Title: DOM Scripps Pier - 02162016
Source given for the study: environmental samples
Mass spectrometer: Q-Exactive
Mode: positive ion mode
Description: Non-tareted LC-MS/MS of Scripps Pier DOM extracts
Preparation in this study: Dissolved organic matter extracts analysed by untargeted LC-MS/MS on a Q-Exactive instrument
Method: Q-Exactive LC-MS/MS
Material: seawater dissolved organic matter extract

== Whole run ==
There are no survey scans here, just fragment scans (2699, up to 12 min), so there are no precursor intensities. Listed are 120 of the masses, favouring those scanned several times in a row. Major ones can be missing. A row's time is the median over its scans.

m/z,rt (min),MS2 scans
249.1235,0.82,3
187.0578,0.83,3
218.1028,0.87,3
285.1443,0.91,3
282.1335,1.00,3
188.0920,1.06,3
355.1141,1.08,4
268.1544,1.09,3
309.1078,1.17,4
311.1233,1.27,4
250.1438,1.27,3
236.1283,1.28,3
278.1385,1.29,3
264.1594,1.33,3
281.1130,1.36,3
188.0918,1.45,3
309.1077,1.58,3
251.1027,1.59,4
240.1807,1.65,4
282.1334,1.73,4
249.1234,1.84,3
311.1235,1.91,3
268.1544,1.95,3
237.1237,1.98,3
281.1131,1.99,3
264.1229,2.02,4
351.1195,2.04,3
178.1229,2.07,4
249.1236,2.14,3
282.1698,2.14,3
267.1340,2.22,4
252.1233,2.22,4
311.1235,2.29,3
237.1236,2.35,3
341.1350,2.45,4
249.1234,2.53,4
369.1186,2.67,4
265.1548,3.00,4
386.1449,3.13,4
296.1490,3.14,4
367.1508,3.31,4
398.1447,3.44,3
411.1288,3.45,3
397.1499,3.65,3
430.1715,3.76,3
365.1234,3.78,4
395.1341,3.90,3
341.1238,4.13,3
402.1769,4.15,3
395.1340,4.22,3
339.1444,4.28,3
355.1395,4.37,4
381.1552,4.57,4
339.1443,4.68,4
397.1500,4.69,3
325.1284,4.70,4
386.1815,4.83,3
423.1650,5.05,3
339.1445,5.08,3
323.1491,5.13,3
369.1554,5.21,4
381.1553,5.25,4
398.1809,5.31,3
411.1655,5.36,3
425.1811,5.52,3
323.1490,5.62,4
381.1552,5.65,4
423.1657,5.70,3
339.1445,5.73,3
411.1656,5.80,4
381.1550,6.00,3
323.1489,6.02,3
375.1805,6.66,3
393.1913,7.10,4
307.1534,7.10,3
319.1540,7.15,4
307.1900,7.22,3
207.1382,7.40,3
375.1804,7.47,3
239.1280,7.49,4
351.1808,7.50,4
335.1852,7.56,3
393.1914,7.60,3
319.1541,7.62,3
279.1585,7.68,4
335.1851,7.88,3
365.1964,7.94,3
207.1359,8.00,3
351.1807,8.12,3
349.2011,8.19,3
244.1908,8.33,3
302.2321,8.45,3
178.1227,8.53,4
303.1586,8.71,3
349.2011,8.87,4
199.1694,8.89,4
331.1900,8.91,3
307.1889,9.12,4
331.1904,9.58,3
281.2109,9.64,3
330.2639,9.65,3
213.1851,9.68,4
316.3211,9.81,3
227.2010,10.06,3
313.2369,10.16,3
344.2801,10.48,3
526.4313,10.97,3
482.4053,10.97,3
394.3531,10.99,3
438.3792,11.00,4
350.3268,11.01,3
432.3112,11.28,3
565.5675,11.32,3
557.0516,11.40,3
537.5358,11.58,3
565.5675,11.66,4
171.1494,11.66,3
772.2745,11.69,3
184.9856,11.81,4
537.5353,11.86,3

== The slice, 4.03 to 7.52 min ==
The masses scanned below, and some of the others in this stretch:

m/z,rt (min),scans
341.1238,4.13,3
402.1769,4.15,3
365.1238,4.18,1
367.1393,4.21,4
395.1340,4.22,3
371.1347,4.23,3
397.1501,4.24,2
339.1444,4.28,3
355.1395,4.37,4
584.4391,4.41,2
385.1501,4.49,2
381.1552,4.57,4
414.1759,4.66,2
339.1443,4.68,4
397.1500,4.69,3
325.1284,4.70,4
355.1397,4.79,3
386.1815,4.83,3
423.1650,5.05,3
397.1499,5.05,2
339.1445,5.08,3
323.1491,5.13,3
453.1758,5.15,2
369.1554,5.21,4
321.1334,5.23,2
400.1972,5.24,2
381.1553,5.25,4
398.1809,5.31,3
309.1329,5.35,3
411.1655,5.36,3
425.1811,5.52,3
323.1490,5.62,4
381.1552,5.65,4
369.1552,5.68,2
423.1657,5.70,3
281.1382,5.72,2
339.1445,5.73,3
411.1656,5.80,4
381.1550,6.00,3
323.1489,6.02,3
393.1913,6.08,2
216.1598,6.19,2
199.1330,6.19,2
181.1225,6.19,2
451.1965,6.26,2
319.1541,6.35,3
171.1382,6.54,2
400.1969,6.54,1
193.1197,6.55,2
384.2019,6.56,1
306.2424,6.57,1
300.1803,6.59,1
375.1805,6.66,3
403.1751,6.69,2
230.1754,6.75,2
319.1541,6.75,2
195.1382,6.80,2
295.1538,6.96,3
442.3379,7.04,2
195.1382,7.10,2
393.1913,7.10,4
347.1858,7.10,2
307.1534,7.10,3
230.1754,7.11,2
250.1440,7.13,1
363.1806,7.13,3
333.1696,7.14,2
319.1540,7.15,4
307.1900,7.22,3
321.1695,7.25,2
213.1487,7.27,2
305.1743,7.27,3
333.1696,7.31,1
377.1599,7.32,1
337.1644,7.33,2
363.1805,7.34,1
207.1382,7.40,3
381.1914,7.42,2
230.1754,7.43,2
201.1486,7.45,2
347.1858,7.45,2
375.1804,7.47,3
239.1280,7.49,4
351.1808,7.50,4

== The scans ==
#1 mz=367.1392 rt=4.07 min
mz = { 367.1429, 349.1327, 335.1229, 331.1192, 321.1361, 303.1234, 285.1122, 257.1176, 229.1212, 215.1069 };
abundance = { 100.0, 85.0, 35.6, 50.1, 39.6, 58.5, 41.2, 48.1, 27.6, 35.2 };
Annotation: Mass differences fit 2 H2O to 331.1192, CH2O2 + H2O to 303.1234. No confident formula. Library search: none.

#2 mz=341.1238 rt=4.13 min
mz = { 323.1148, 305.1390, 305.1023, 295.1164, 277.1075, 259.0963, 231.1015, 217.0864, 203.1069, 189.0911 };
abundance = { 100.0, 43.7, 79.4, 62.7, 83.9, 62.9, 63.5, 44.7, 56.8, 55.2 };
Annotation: Mass differences fit 2 H2O to 305.1023, CH2O2 + H2O to 277.1075. No confident formula. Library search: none.

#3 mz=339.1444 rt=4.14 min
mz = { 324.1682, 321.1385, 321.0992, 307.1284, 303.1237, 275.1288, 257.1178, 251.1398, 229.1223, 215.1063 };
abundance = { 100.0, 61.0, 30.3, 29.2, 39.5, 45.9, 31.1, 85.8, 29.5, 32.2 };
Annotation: C17H23O7+; most likely C17H22O7 as [M+H]+. No structure assigned.
Peak assignments:
  303.1237 C17H19O5+ (2 H2O lost)
  275.1288 C16H19O4+ (CH2O2 + H2O lost)
  257.1178 C16H17O3+
  229.1223 C15H17O2+
  215.1063 C14H15O2+

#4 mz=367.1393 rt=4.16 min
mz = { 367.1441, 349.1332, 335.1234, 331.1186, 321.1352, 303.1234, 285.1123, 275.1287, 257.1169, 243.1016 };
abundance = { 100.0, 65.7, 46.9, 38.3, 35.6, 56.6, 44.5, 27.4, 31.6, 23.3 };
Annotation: Mass differences fit 2 H2O to 331.1186, CH2O2 to 321.1352, CH2O2 + H2O to 303.1234. No confident formula. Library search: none.

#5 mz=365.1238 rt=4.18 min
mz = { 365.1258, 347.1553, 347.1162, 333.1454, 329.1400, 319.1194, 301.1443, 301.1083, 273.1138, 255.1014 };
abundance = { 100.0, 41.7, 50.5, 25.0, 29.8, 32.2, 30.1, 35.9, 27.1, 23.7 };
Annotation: Tentative composition C18H21O8+.

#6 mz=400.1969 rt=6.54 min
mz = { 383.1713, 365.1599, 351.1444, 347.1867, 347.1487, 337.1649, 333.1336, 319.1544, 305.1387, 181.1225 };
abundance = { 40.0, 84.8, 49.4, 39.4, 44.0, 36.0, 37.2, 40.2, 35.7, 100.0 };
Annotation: C19H30NO8+; most likely C19H26O8 as [M+NH4]+. No structure assigned.
Peak assignments:
  383.1713 C19H27O8+ (NH3 lost)
  365.1599 C19H25O7+ (H2O + NH3 lost)
  351.1444 C18H23O7+
  347.1487 C19H23O6+ (2 H2O + NH3 lost)
  337.1649 C18H25O6+ (CH5NO2 lost)
  333.1336 C18H21O6+
  319.1544 C18H23O5+
  305.1387 C17H21O5+
  181.1225 C11H17O2+

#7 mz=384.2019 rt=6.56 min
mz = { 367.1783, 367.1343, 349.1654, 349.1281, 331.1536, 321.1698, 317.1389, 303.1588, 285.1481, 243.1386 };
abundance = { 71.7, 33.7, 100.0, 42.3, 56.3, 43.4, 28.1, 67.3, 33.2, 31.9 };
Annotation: C19H30NO7+; most likely C19H26O7 as [M+NH4]+. No structure assigned.
Peak assignments:
  349.1654 C19H25O6+ (H2O + NH3 lost)
  331.1536 C19H23O5+ (2 H2O + NH3 lost)
  321.1698 C18H25O5+ (CH5NO2 lost)
  317.1389 C18H21O5+
  303.1588 C18H23O4+
  285.1481 C18H21O3+
  243.1386 C16H19O2+

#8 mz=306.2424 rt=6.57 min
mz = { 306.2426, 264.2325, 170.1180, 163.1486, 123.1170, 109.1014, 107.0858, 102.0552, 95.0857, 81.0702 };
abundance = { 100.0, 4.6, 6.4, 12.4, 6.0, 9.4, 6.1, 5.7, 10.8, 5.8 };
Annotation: Tentative composition C19H32NO2+.
Peak assignments:
  306.2426 C19H32NO2+ (precursor)
  264.2325 C17H30NO+ (C2H2O lost)
  170.1180 C9H16NO2+
  163.1486 C12H19+
  123.1170 C9H15+
  109.1014 C8H13+
  107.0858 C8H11+
  102.0552 C4H8NO2+
  95.0857 C7H11+
  81.0702 C6H9+

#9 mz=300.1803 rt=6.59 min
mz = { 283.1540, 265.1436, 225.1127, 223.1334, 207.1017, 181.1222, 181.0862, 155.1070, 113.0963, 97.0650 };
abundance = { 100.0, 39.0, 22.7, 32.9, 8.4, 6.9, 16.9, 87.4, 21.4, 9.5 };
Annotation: C15H26NO5+; most likely C15H22O5 as [M+NH4]+. No structure assigned.
Peak assignments:
  283.1540 C15H23O5+ (NH3 lost)
  265.1436 C15H21O4+ (H2O + NH3 lost)
  225.1127 C12H17O4+ (C3H9NO lost)
  223.1334 C13H19O3+ (C2H7NO2 lost)
  207.1017 C12H15O3+
  181.1222 C11H17O2+
  181.0862 C10H13O3+
  155.1070 C9H15O2+
  113.0963 C7H13O+
  97.0650 C6H9O+

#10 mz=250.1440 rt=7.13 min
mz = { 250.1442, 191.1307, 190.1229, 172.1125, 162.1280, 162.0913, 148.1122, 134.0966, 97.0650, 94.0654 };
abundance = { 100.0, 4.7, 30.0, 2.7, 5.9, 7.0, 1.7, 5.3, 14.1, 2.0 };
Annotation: Ion formula C14H20NO3+; adduct and structure open.
Peak assignments:
  250.1442 C14H20NO3+ (precursor)
  191.1307 C12H17NO+•
  190.1229 C12H16NO+ (C2H4O2 lost)
  172.1125 C12H14N+ (C2H6O3 lost)
  162.1280 C11H16N+ (C3H4O3 lost)
  162.0913 C10H12NO+ (C4H8O2 lost)
  148.1122 C10H14N+
  134.0966 C9H12N+
  97.0650 C6H9O+
  94.0654 C6H8N+

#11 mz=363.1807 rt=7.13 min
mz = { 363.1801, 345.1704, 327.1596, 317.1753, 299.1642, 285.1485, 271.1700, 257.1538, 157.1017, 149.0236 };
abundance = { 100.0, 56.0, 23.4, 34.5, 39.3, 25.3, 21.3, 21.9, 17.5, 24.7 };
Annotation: C20H27O6+; most likely C20H26O6 as [M+H]+. No structure assigned.
Peak assignments:
  363.1801 C20H27O6+ (precursor)
  345.1704 C20H25O5+ (H2O lost)
  327.1596 C20H23O4+ (2 H2O lost)
  317.1753 C19H25O4+ (CH2O2 lost)
  299.1642 C19H23O3+ (CH2O2 + H2O lost)
  285.1485 C18H21O3+ (C2H6O3 lost)
  271.1700 C18H23O2+ (C2H4O4 lost)
  257.1538 C17H21O2+
  157.1017 C12H13+
  149.0236 C8H5O3+

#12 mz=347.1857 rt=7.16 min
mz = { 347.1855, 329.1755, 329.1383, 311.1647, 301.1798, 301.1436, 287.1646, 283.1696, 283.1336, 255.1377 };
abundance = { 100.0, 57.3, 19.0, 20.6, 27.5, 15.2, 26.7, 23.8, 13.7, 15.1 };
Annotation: Ion formula C20H27O5+; adduct and structure open.
Peak assignments:
  347.1855 C20H27O5+ (precursor)
  329.1755 C20H25O4+ (H2O lost)
  311.1647 C20H23O3+ (2 H2O lost)
  301.1798 C19H25O3+ (CH2O2 lost)
  301.1436 C18H21O4+ (C2H6O lost)
  287.1646 C18H23O3+ (C2H4O2 lost)
  283.1696 C19H23O2+ (CH2O2 + H2O lost)
  283.1336 C18H19O3+
  255.1377 C17H19O2+ (C3H8O3 lost)

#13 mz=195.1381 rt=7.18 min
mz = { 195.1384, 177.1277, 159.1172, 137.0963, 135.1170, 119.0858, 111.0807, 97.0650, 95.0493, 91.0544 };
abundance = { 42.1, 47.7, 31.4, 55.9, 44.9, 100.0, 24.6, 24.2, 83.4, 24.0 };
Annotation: Ion formula C12H19O2+; adduct and structure open.
Peak assignments:
  195.1384 C12H19O2+ (precursor)
  177.1277 C12H17O+ (H2O lost)
  159.1172 C12H15+ (2 H2O lost)
  137.0963 C9H13O+ (C3H6O lost)
  135.1170 C10H15+ (C2H4O2 lost)
  119.0858 C9H11+ (C3H8O2 lost)
  111.0807 C7H11O+ (C5H8O lost)
  97.0650 C6H9O+ (C6H10O lost)
  95.0493 C6H7O+
  91.0544 C7H7+

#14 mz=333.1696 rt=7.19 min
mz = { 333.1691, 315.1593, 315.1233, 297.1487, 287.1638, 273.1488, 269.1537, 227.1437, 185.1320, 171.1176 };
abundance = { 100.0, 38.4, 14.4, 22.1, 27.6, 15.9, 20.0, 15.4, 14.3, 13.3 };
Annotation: Ion formula C19H25O5+; adduct and structure open.
Peak assignments:
  333.1691 C19H25O5+ (precursor)
  315.1593 C19H23O4+ (H2O lost)
  297.1487 C19H21O3+ (2 H2O lost)
  287.1638 C18H23O3+ (CH2O2 lost)
  273.1488 C17H21O3+ (C2H4O2 lost)
  269.1537 C18H21O2+ (CH2O2 + H2O lost)
  227.1437 C16H19O+
  185.1320 C14H17+
  171.1176 C13H15+

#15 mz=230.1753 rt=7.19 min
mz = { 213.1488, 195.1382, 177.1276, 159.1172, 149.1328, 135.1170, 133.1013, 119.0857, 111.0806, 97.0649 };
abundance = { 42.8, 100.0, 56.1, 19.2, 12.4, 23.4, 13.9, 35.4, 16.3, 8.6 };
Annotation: C12H24NO3+; most likely C12H20O3 as [M+NH4]+. No structure assigned.
Peak assignments:
  213.1488 C12H21O3+ (NH3 lost)
  195.1382 C12H19O2+ (H2O + NH3 lost)
  177.1276 C12H17O+ (2 H2O + NH3 lost)
  159.1172 C12H15+
  149.1328 C11H17+
  135.1170 C10H15+
  133.1013 C10H13+
  119.0857 C9H11+
  111.0806 C7H11O+
  97.0649 C6H9O+

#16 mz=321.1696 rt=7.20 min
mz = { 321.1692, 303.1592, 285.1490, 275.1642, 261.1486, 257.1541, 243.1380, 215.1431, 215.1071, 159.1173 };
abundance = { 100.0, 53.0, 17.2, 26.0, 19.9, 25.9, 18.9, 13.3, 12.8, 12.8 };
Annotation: C18H25O5+; most likely C18H24O5 as [M+H]+. No structure assigned.
Peak assignments:
  321.1692 C18H25O5+ (precursor)
  303.1592 C18H23O4+ (H2O lost)
  285.1490 C18H21O3+ (2 H2O lost)
  275.1642 C17H23O3+ (CH2O2 lost)
  261.1486 C16H21O3+ (C2H4O2 lost)
  257.1541 C17H21O2+ (CH2O2 + H2O lost)
  243.1380 C16H19O2+ (C2H6O3 lost)
  215.1431 C15H19O+
  215.1071 C14H15O2+
  159.1173 C12H15+

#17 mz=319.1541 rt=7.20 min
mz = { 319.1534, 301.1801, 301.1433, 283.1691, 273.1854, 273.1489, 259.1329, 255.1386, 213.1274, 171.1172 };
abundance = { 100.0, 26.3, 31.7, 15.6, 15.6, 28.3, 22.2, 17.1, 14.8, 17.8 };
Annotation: Ion formula C18H23O5+; adduct and structure open.
Peak assignments:
  319.1534 C18H23O5+ (precursor)
  301.1433 C18H21O4+ (H2O lost)
  273.1489 C17H21O3+ (CH2O2 lost)
  259.1329 C16H19O3+ (C2H4O2 lost)
  255.1386 C17H19O2+ (CH2O2 + H2O lost)
  213.1274 C15H17O+
  171.1172 C13H15+

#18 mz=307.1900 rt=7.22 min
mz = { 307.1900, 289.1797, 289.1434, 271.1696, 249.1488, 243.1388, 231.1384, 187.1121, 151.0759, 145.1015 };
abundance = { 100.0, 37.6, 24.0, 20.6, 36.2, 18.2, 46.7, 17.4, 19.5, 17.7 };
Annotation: Ion formula C18H27O4+; adduct and structure open.
Peak assignments:
  307.1900 C18H27O4+ (precursor)
  289.1797 C18H25O3+ (H2O lost)
  271.1696 C18H23O2+ (2 H2O lost)
  249.1488 C15H21O3+ (C3H6O lost)
  243.1388 C16H19O2+
  231.1384 C15H19O2+ (C3H8O2 lost)
  187.1121 C13H15O+
  151.0759 C9H11O2+
  145.1015 C11H13+

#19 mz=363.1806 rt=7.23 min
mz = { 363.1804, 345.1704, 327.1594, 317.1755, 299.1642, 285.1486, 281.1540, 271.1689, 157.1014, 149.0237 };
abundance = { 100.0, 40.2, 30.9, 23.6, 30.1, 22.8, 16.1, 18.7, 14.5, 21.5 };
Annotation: Ion formula C20H27O6+; adduct and structure open.
Peak assignments:
  363.1804 C20H27O6+ (precursor)
  345.1704 C20H25O5+ (H2O lost)
  327.1594 C20H23O4+ (2 H2O lost)
  317.1755 C19H25O4+ (CH2O2 lost)
  299.1642 C19H23O3+ (CH2O2 + H2O lost)
  285.1486 C18H21O3+ (C2H6O3 lost)
  281.1540 C19H21O2+
  271.1689 C18H23O2+ (C2H4O4 lost)
  157.1014 C12H13+
  149.0237 C8H5O3+

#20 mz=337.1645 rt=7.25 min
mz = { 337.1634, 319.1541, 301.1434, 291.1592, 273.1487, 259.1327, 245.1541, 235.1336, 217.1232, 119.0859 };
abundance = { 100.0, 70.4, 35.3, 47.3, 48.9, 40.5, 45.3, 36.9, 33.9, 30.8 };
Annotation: Ion formula C18H25O6+; adduct and structure open.
Peak assignments:
  337.1634 C18H25O6+ (precursor)
  319.1541 C18H23O5+ (H2O lost)
  301.1434 C18H21O4+ (2 H2O lost)
  291.1592 C17H23O4+ (CH2O2 lost)
  273.1487 C17H21O3+ (CH2O2 + H2O lost)
  259.1327 C16H19O3+ (C2H6O3 lost)
  245.1541 C16H21O2+ (C2H4O4 lost)
  235.1336 C14H19O3+
  217.1232 C14H17O2+
  119.0859 C9H11+

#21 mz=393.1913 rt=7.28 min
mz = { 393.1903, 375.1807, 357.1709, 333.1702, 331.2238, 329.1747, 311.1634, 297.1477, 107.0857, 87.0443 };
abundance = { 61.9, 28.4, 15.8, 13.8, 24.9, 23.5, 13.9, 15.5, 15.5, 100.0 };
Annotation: C21H29O7+; most likely C21H28O7 as [M+H]+. No structure assigned.
Peak assignments:
  393.1903 C21H29O7+ (precursor)
  375.1807 C21H27O6+ (H2O lost)
  357.1709 C21H25O5+ (2 H2O lost)
  333.1702 C19H25O5+ (C2H4O2 lost)
  329.1747 C20H25O4+ (CH2O2 + H2O lost)
  107.0857 C8H11+
  87.0443 C4H7O2+

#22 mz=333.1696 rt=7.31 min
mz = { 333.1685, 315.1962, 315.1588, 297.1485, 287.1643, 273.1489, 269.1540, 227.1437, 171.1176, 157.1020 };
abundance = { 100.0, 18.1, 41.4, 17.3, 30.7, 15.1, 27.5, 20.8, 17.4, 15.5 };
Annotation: Ion formula C19H25O5+; adduct and structure open.
Peak assignments:
  333.1685 C19H25O5+ (precursor)
  315.1588 C19H23O4+ (H2O lost)
  297.1485 C19H21O3+ (2 H2O lost)
  287.1643 C18H23O3+ (CH2O2 lost)
  273.1489 C17H21O3+ (C2H4O2 lost)
  269.1540 C18H21O2+ (CH2O2 + H2O lost)
  227.1437 C16H19O+
  171.1176 C13H15+
  157.1020 C12H13+

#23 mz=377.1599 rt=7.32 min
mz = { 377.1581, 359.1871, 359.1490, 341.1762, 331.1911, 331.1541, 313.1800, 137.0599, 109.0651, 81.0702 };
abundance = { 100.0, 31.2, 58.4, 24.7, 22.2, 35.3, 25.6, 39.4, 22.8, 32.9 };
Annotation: Ion formula C20H25O7+; adduct and structure open.
Peak assignments:
  377.1581 C20H25O7+ (precursor)
  359.1490 C20H23O6+ (H2O lost)
  331.1541 C19H23O5+ (CH2O2 lost)
  137.0599 C8H9O2+
  109.0651 C7H9O+
  81.0702 C6H9+

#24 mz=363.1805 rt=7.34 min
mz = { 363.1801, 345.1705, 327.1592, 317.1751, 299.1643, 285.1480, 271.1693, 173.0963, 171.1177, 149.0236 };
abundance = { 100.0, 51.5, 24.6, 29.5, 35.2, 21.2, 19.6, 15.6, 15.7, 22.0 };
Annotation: Ion formula C20H27O6+; adduct and structure open.
Peak assignments:
  363.1801 C20H27O6+ (precursor)
  345.1705 C20H25O5+ (H2O lost)
  327.1592 C20H23O4+ (2 H2O lost)
  317.1751 C19H25O4+ (CH2O2 lost)
  299.1643 C19H23O3+ (CH2O2 + H2O lost)
  285.1480 C18H21O3+ (C2H6O3 lost)
  271.1693 C18H23O2+ (C2H4O4 lost)
  173.0963 C12H13O+
  171.1177 C13H15+
  149.0236 C8H5O3+

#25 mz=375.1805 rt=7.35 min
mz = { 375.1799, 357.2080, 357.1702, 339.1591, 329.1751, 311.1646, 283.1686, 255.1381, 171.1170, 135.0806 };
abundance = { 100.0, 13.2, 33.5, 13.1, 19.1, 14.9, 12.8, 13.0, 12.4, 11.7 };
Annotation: Ion formula C21H27O6+; adduct and structure open.
Peak assignments:
  375.1799 C21H27O6+ (precursor)
  357.1702 C21H25O5+ (H2O lost)
  339.1591 C21H23O4+ (2 H2O lost)
  329.1751 C20H25O4+ (CH2O2 lost)
  311.1646 C20H23O3+ (CH2O2 + H2O lost)
  255.1381 C17H19O2+
  171.1170 C13H15+
  135.0806 C9H11O+

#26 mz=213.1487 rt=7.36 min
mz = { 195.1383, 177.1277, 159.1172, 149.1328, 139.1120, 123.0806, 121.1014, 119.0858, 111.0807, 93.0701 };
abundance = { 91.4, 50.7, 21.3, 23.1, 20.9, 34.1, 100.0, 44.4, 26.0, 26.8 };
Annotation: Ion formula C12H21O3+; adduct and structure open.
Peak assignments:
  195.1383 C12H19O2+ (H2O lost)
  177.1277 C12H17O+ (2 H2O lost)
  159.1172 C12H15+ (3 H2O lost)
  149.1328 C11H17+ (CH2O2 + H2O lost)
  139.1120 C9H15O+ (C3H6O2 lost)
  123.0806 C8H11O+ (C4H10O2 lost)
  121.1014 C9H13+ (C3H8O3 lost)
  119.0858 C9H11+
  111.0807 C7H11O+
  93.0701 C7H9+

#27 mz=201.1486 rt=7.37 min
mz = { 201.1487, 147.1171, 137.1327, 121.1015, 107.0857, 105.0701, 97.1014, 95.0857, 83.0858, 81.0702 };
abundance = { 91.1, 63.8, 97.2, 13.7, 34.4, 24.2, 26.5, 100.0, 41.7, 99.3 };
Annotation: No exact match. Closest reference: Brassylic acid, O=C(O)CCCCCCCCCCCC(=O)O ([M+H-H2O]+ 227.1642), shifted by -26.0157 (-C2H2). 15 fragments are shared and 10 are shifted. Ion formula C11H21O3+. The link is tentative.
Peak assignments:
  201.1487 C11H21O3+ (precursor)
  147.1171 C11H15+ (3 H2O lost)
  137.1327 C10H17+ (CH2O2 + H2O lost)
  121.1015 C9H13+
  107.0857 C8H11+
  105.0701 C8H9+
  97.1014 C7H13+
  95.0857 C7H11+
  83.0858 C6H11+
  81.0702 C6H9+

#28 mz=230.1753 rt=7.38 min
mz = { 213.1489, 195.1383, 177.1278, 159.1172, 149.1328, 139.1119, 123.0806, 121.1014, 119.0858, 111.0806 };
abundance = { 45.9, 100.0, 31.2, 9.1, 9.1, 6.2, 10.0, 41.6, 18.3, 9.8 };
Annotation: C12H24NO3+; most likely C12H20O3 as [M+NH4]+. No structure assigned.
Peak assignments:
  213.1489 C12H21O3+ (NH3 lost)
  195.1383 C12H19O2+ (H2O + NH3 lost)
  177.1278 C12H17O+ (2 H2O + NH3 lost)
  159.1172 C12H15+
  149.1328 C11H17+
  139.1119 C9H15O+ (C3H9NO2 lost)
  123.0806 C8H11O+
  121.1014 C9H13+
  119.0858 C9H11+
  111.0806 C7H11O+

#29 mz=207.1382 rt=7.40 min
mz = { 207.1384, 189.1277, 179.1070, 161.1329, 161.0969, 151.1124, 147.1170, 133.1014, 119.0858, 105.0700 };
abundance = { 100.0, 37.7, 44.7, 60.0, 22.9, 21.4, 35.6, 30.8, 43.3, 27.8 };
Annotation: Ion formula C13H19O2+; adduct and structure open.
Peak assignments:
  207.1384 C13H19O2+ (precursor)
  189.1277 C13H17O+ (H2O lost)
  179.1070 C11H15O2+ (C2H4 lost)
  161.1329 C12H17+ (CH2O2 lost)
  161.0969 C11H13O+ (C2H6O lost)
  151.1124 C10H15O+ (C3H4O lost)
  147.1170 C11H15+ (C2H4O2 lost)
  133.1014 C10H13+ (C3H6O2 lost)
  119.0858 C9H11+ (C4H8O2 lost)
  105.0700 C8H9+

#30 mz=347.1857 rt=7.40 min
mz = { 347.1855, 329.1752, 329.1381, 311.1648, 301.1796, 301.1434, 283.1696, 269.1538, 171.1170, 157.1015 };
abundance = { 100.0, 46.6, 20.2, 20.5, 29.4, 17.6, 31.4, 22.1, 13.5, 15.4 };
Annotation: Ion formula C20H27O5+; adduct and structure open.
Peak assignments:
  347.1855 C20H27O5+ (precursor)
  329.1752 C20H25O4+ (H2O lost)
  311.1648 C20H23O3+ (2 H2O lost)
  301.1796 C19H25O3+ (CH2O2 lost)
  301.1434 C18H21O4+ (C2H6O lost)
  283.1696 C19H23O2+ (CH2O2 + H2O lost)
  269.1538 C18H21O2+ (C2H6O3 lost)
  171.1170 C13H15+
  157.1015 C12H13+

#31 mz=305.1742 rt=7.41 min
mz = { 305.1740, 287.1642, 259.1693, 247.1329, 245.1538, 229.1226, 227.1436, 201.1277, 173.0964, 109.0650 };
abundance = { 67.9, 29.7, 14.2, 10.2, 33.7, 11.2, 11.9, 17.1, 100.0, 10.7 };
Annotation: Ion formula C18H25O4+; adduct and structure open.
Peak assignments:
  305.1740 C18H25O4+ (precursor)
  287.1642 C18H23O3+ (H2O lost)
  259.1693 C17H23O2+ (CH2O2 lost)
  247.1329 C15H19O3+ (C3H6O lost)
  245.1538 C16H21O2+ (C2H4O2 lost)
  229.1226 C15H17O2+ (C3H8O2 lost)
  227.1436 C16H19O+ (C2H6O3 lost)
  201.1277 C14H17O+
  173.0964 C12H13O+
  109.0650 C7H9O+

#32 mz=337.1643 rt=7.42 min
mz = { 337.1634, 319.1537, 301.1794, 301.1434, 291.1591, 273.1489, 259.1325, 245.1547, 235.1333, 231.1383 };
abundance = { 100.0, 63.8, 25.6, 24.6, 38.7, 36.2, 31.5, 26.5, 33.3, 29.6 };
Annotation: C18H25O6+; most likely C18H24O6 as [M+H]+. No structure assigned.
Peak assignments:
  337.1634 C18H25O6+ (precursor)
  319.1537 C18H23O5+ (H2O lost)
  301.1434 C18H21O4+ (2 H2O lost)
  291.1591 C17H23O4+ (CH2O2 lost)
  273.1489 C17H21O3+ (CH2O2 + H2O lost)
  259.1325 C16H19O3+ (C2H6O3 lost)
  245.1547 C16H21O2+ (C2H4O4 lost)
  235.1333 C14H19O3+
  231.1383 C15H19O2+

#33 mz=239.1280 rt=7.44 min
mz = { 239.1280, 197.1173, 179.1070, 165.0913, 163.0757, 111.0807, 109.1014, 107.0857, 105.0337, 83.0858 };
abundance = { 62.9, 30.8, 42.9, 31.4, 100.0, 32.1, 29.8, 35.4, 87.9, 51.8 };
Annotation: C13H19O4+; most likely C13H18O4 as [M+H]+. No structure assigned. Class: Benzene and substituted derivatives.
Peak assignments:
  239.1280 C13H19O4+ (precursor)
  197.1173 C11H17O3+ (C2H2O lost)
  179.1070 C11H15O2+ (C2H4O2 lost)
  165.0913 C10H13O2+ (C3H6O2 lost)
  163.0757 C10H11O2+ (C3H8O2 lost)
  111.0807 C7H11O+
  109.1014 C8H13+
  107.0857 C8H11+
  105.0337 C7H5O+
  83.0858 C6H11+

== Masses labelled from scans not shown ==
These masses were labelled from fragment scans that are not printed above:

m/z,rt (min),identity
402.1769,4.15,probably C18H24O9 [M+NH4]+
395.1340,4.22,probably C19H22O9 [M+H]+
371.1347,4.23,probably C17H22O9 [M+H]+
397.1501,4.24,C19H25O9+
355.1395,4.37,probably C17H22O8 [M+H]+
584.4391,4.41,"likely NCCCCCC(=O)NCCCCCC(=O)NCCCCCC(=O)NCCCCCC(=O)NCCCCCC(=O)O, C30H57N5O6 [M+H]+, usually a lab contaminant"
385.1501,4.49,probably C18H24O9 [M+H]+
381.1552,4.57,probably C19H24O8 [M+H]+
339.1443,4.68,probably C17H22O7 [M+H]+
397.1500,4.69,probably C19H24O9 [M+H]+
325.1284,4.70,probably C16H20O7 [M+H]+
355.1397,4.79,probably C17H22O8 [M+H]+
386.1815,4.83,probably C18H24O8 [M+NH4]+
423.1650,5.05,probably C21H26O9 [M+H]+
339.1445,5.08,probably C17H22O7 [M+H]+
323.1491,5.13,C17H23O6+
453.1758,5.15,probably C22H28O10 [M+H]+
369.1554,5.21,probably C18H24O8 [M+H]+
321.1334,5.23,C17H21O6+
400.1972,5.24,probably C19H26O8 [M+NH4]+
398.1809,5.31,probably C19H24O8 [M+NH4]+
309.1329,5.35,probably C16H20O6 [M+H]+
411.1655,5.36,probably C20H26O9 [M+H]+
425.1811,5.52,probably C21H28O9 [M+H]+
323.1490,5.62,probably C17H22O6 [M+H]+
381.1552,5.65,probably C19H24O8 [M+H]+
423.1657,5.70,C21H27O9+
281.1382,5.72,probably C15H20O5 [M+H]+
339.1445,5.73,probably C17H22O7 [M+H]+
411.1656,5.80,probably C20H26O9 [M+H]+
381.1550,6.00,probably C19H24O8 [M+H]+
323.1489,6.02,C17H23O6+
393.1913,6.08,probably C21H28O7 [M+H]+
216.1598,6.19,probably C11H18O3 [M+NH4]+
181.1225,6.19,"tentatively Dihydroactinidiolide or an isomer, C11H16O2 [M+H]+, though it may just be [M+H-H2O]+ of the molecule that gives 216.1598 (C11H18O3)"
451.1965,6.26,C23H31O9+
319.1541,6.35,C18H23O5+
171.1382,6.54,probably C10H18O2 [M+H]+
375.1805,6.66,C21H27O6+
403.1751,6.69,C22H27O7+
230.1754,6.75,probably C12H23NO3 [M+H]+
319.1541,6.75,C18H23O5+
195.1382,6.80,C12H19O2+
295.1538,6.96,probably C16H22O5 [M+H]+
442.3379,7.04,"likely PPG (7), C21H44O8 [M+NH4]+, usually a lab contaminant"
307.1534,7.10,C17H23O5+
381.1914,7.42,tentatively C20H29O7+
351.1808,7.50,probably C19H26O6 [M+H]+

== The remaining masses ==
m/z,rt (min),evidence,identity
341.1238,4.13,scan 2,unassigned
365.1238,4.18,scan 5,tentatively C18H21O8+
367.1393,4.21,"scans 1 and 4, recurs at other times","unassigned (perhaps background, or a peak's tail)"
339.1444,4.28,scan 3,probably C17H22O7 [M+H]+
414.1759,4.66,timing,probably [M+NH4]+ of the molecule that gives 397.1500 (C19H24O9)
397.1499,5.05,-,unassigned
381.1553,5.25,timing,probably [M+H]+ of the molecule that gives 398.1809 (C19H24O8)
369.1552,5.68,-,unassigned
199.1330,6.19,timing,probably [M+H]+ of the molecule that gives 216.1598 (C11H18O3)
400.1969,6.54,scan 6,probably C19H26O8 [M+NH4]+
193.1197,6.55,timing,probably [M+Na]+ of the molecule that gives 171.1382 (C10H18O2)
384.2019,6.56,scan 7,probably C19H26O7 [M+NH4]+
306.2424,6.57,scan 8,tentatively C19H32NO2+
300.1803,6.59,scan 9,probably C15H22O5 [M+NH4]+
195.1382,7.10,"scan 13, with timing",probably [M+H-H2O]+ of the molecule that gives 230.1754 (C12H20O3)
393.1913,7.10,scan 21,probably C21H28O7 [M+H]+
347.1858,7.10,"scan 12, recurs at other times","C20H27O5+ (perhaps background, or a peak's tail)"
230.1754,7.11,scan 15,probably C12H20O3 [M+NH4]+
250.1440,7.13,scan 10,C14H20NO3+
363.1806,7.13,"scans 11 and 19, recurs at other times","probably C20H26O6 [M+H]+ (perhaps background, or a peak's tail)"
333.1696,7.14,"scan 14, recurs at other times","C19H25O5+ (perhaps background, or a peak's tail)"
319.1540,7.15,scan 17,C18H23O5+
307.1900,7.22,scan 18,C18H27O4+
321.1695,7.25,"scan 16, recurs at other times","probably C18H24O5 [M+H]+ (perhaps background, or a peak's tail)"
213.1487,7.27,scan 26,C12H21O3+
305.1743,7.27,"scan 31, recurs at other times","C18H25O4+ (perhaps background, or a peak's tail)"
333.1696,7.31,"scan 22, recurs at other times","C19H25O5+ (perhaps background, or a peak's tail)"
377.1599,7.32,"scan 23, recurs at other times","C20H25O7+ (perhaps background, or a peak's tail)"
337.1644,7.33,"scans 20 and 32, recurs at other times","probably C18H24O6 [M+H]+ (perhaps background, or a peak's tail)"
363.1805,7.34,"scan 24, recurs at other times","C20H27O6+ (perhaps background, or a peak's tail)"
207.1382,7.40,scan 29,C13H19O2+
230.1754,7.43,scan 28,probably C12H20O3 [M+NH4]+
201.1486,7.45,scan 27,C11H21O3+
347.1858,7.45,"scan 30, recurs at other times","C20H27O5+ (perhaps background, or a peak's tail)"
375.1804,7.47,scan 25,C21H27O6+
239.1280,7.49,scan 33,probably C13H18O4 [M+H]+

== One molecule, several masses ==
- At 4.69 min, 2 masses probably come from one molecule, C19H24O9: 397.1500 [M+H]+ and 414.1759 [M+NH4]+.
- At 5.31 min, 2 masses probably come from one molecule, C19H24O8: 398.1809 [M+NH4]+ and 381.1553 [M+H]+.
- At 6.19 min, 2 masses probably come from one molecule, C11H18O3: 216.1598 [M+NH4]+ and 199.1330 [M+H]+.
- At 6.54 min, 2 masses probably come from one molecule, C10H18O2: 171.1382 [M+H]+ and 193.1197 [M+Na]+.
- At 7.11 min, 2 masses probably come from one molecule, C12H20O3: 230.1754 [M+NH4]+ and 195.1382 [M+H-H2O]+.